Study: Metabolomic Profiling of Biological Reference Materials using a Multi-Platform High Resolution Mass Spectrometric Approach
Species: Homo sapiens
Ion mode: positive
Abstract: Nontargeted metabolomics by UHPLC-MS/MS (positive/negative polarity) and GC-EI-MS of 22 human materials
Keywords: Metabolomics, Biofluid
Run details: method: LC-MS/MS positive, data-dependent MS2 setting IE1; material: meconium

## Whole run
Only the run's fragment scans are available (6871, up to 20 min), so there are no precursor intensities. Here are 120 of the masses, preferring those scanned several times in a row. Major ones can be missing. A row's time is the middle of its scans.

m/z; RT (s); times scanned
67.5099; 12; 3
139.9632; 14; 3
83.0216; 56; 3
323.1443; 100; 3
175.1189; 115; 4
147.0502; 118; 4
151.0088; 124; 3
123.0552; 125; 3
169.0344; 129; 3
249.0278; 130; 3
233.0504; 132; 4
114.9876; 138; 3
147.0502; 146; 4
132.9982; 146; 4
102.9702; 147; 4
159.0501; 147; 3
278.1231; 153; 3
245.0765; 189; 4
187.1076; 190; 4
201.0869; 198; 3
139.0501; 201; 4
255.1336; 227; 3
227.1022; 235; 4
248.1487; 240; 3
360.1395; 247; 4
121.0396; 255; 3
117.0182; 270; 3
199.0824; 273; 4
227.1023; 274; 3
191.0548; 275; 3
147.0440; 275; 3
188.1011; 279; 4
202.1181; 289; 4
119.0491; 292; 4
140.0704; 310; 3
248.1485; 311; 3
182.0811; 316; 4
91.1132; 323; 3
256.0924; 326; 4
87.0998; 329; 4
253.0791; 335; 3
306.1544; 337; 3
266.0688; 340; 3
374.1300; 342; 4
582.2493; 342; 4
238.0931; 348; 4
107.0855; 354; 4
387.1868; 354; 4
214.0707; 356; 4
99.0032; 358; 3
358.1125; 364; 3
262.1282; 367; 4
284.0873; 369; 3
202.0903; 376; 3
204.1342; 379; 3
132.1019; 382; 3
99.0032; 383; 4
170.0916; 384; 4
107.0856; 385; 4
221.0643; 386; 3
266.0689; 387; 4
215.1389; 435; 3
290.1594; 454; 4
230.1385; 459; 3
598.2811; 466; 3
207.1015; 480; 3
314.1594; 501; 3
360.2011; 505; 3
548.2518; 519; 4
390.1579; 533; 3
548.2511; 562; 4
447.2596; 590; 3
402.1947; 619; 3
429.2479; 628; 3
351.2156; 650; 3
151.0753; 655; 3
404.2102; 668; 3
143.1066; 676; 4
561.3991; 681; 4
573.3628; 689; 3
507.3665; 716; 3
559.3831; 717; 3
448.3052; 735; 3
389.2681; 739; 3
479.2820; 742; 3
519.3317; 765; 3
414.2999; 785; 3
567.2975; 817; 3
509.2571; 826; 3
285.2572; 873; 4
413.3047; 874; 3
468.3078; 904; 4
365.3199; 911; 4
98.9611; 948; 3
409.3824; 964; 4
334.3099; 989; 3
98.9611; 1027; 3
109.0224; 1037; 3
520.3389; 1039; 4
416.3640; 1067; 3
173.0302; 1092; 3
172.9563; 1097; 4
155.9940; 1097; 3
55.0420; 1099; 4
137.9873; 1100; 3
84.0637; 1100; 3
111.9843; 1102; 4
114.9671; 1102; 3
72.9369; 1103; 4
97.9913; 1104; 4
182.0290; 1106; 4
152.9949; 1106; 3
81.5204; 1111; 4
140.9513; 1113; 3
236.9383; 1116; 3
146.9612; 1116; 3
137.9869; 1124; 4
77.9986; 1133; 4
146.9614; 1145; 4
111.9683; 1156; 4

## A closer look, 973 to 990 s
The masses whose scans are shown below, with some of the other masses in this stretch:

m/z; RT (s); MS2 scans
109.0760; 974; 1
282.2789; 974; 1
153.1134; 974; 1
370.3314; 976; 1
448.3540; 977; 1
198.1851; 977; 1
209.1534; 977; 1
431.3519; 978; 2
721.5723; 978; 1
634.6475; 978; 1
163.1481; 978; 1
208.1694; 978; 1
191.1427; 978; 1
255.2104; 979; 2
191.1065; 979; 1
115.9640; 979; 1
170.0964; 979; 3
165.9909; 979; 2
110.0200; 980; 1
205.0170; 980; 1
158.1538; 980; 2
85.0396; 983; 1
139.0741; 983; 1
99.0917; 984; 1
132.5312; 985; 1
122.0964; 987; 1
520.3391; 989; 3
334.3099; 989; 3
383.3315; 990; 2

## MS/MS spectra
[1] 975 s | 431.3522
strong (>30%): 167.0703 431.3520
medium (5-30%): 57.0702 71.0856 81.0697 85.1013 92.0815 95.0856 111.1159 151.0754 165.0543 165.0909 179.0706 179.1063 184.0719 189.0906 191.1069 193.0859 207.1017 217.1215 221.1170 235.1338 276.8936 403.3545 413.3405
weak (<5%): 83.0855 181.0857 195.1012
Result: Ion formula C28H47O3+; adduct and structure open.
Annotated peaks:
  431.3520 precursor
  413.3405 C28H45O2+ (loss of H2O)
  235.1338 C14H19O3+
  221.1170 C13H17O3+
  217.1215 C14H17O2+
  207.1017 C12H15O3+
  195.1012 C11H15O3+
  193.0859 C11H13O3+
  191.1069 C12H15O2+
  189.0906 C12H13O2+
  181.0857 C10H13O3+
  179.1063 C11H15O2+
  179.0706 C10H11O3+
  167.0703 C9H11O3+
  165.0909 C10H13O2+
  165.0543 C9H9O3+
  151.0754 C9H11O2+
  111.1159 C8H15+
  95.0856 C7H11+
  85.1013 C6H13+
  83.0855 C6H11+
  81.0697 C6H9+
  71.0856 C5H11+
  57.0702 C4H9+

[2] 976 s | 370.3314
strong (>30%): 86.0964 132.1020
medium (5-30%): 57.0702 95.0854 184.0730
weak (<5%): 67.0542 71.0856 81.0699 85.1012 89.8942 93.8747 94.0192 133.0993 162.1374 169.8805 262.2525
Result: Likely formula C22H43NO3 ([M+H]+, ion C22H44NO3+).
Annotated peaks:
  132.1020 C6H14NO2+
  95.0854 C7H11+
  86.0964 C5H12N+
  71.0856 C5H11+
  57.0702 C4H9+

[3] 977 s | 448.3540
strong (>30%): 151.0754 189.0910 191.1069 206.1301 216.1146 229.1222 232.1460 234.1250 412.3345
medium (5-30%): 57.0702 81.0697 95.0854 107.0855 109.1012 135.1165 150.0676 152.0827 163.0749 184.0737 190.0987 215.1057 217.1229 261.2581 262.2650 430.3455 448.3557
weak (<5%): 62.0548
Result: Fragments with one fitting formula: 151.0754 C9H11O2+, 135.1165 C10H15+, 109.1012 C8H13+, 107.0855 C8H11+, 95.0854 C7H11+, 81.0697 C6H9+, 57.0702 C4H9+. Formula candidates: C24H51NO4P+, score 0.36; C26H46N3O3+, score 0.11.

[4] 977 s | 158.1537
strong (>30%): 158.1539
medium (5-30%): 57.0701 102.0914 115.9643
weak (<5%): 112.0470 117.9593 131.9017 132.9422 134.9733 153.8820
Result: Tentative composition C9H20NO+. The call may need more than this one scan.
Annotated peaks:
  158.1539 precursor
  102.0914 C5H12NO+ (loss of C4H8)
  57.0701 C4H9+

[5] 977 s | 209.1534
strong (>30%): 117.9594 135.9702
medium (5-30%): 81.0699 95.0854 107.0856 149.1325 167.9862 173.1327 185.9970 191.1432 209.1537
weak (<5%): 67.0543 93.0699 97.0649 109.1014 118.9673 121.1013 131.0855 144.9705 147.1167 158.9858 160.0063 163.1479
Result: Tentative composition C13H21O2+. Some main peaks are unassigned, so the spectrum may be mixed.

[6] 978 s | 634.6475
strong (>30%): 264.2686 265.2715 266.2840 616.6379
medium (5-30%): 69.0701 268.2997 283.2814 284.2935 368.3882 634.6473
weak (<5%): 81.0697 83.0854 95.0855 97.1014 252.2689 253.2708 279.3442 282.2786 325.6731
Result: Tentative composition C42H84NO2+. The call may need more than this one scan.
Annotated peaks:
  634.6473 precursor
  616.6379 C42H82NO+ (loss of H2O)
  368.3882 C24H50NO+
  282.2786 C18H36NO+
  268.2997 C18H38N+
  266.2840 C18H36N+
  264.2686 C18H34N+
  252.2689 C17H34N+
  69.0701 C5H9+

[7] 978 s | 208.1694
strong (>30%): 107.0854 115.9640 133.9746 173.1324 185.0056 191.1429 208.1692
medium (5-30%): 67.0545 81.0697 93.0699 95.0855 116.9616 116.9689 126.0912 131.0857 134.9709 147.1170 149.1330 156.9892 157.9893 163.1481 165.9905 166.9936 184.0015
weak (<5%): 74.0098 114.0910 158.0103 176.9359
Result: Tentative composition C13H22NO+.
Annotated peaks:
  208.1692 precursor
  191.1429 C13H19O+ (loss of NH3)
  173.1324 C13H17+ (loss of H2O + NH3)
  163.1481 C12H19+ (loss of CH3NO)
  149.1330 C11H17+ (loss of C2H5NO)
  147.1170 C11H15+ (loss of C2H7NO)
  131.0857 C10H11+
  126.0912 C7H12NO+ (loss of C6H10)
  114.0910 C6H12NO+ (loss of C7H10)
  107.0854 C8H11+
  95.0855 C7H11+
  93.0699 C7H9+
  81.0697 C6H9+
  67.0545 C5H7+

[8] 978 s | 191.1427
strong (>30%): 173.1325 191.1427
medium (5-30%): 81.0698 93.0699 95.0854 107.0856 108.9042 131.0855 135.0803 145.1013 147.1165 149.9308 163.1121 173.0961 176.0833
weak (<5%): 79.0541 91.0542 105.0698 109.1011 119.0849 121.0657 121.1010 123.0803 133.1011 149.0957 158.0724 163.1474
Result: Ion formula C13H19O+; adduct and structure open.
Annotated peaks:
  191.1427 precursor
  173.1325 C13H17+ (loss of H2O)
  163.1474 C12H19+ (loss of CO)
  163.1121 C11H15O+ (loss of C2H4)
  149.0957 C10H13O+ (loss of C3H6)
  147.1165 C11H15+ (loss of C2H4O)
  145.1013 C11H13+ (loss of C2H6O)
  135.0803 C9H11O+ (loss of C4H8)
  133.1011 C10H13+ (loss of C3H6O)
  131.0855 C10H11+ (loss of C3H8O)
  123.0803 C8H11O+ (loss of C5H8)
  121.1010 C9H13+ (loss of C4H6O)
  121.0657 C8H9O+ (loss of C5H10)
  119.0849 C9H11+ (loss of C4H8O)
  109.1011 C8H13+ (loss of C5H6O)
  107.0856 C8H11+ (loss of C5H8O)
  105.0698 C8H9+ (loss of C5H10O)
  95.0854 C7H11+ (loss of C6H8O)
  93.0699 C7H9+ (loss of C6H10O)
  91.0542 C7H7+
  81.0698 C6H9+
  79.0541 C6H7+

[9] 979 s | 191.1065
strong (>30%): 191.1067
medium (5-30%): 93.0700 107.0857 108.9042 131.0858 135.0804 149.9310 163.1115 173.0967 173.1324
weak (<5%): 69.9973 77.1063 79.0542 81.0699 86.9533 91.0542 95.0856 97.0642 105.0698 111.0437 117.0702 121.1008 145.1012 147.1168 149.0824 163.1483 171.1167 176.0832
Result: Ion formula C12H15O2+; adduct and structure open.
Annotated peaks:
  191.1067 precursor
  176.0832 C11H12O2+•
  173.0967 C12H13O+ (loss of H2O)
  163.1115 C11H15O+ (loss of CO)
  147.1168 C11H15+ (loss of CO2)
  145.1012 C11H13+ (loss of CH2O2)
  135.0804 C9H11O+ (loss of C3H4O)
  131.0858 C10H11+ (loss of C2H4O2)
  121.1008 C9H13+ (loss of C3H2O2)
  117.0702 C9H9+ (loss of C3H6O2)
  111.0437 C6H7O2+ (loss of C6H8)
  107.0857 C8H11+ (loss of C4H4O2)
  105.0698 C8H9+ (loss of C4H6O2)
  97.0642 C6H9O+ (loss of C6H6O)
  95.0856 C7H11+ (loss of C5H4O2)
  93.0700 C7H9+ (loss of C5H6O2)
  91.0542 C7H7+
  81.0699 C6H9+
  79.0542 C6H7+

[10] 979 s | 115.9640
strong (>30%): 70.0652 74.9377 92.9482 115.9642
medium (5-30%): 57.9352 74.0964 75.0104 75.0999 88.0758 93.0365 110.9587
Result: Likely inorganic or metal-containing ion.

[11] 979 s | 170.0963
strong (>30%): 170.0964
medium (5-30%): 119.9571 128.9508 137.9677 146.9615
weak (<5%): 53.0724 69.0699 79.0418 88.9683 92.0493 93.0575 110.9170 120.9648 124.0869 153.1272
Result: Ion formula C12H12N+; adduct and structure open.

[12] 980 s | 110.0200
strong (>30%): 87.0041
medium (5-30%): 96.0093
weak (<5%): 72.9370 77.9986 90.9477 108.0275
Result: Likely inorganic or metal-containing ion.

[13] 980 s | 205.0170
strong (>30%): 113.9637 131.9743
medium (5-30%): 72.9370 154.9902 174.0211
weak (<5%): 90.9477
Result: Likely inorganic or metal-containing ion.

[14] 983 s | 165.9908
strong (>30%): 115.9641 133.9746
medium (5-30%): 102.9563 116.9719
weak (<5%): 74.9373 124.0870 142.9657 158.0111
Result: Likely inorganic or metal-containing ion.

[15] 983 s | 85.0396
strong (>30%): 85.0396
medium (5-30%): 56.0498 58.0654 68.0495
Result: Tentative composition C3H5N2O+. This scan alone may not settle the call.

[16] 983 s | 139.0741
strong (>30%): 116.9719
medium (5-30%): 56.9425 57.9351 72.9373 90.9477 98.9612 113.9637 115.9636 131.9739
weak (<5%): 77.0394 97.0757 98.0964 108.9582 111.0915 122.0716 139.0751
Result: Likely inorganic or metal-containing ion.

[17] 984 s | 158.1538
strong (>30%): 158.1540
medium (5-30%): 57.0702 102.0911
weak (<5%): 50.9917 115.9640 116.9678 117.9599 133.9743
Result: Tentative composition C9H20NO+. May be an in-source fragment.
Annotated peaks:
  158.1540 precursor
  102.0911 C5H12NO+ (loss of C4H8)
  57.0702 C4H9+

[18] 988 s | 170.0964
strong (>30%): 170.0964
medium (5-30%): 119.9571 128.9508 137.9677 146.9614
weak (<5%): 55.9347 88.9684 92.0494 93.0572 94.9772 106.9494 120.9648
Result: Ion formula C12H12N+; adduct and structure open.

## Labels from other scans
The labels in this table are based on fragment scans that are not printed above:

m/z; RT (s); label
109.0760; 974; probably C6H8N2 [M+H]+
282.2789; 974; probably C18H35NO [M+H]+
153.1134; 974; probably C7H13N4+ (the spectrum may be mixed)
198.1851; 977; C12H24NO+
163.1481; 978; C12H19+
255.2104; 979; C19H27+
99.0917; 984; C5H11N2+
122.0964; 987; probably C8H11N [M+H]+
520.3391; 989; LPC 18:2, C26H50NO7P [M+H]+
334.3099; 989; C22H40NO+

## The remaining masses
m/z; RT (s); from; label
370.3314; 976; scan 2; probably C22H43NO3 [M+H]+
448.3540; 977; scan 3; unlabelled
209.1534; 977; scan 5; tentatively C13H21O2+ (the spectrum may be mixed)
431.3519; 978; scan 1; C28H47O3+
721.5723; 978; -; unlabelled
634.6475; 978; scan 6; tentatively C42H84NO2+
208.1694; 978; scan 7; tentatively C13H22NO+
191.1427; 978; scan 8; C13H19O+
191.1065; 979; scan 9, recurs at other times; C12H15O2+ (perhaps background, or a peak's tail)
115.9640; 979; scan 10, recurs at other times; probably an inorganic or metal-containing ion (perhaps background, or a peak's tail)
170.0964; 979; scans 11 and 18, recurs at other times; probably C12H12N+ (perhaps background, or a peak's tail)
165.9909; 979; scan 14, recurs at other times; probably an inorganic or metal-containing ion (perhaps background, or a peak's tail)
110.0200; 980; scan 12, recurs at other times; probably an inorganic or metal-containing ion (perhaps background, or a peak's tail)
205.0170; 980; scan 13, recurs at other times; probably an inorganic or metal-containing ion (perhaps background, or a peak's tail)
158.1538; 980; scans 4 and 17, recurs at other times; tentatively C9H20NO+ (perhaps background, or a peak's tail)
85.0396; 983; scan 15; tentatively C3H5N2O+
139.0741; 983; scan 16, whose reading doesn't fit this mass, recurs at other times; unlabelled (perhaps background, or a peak's tail)
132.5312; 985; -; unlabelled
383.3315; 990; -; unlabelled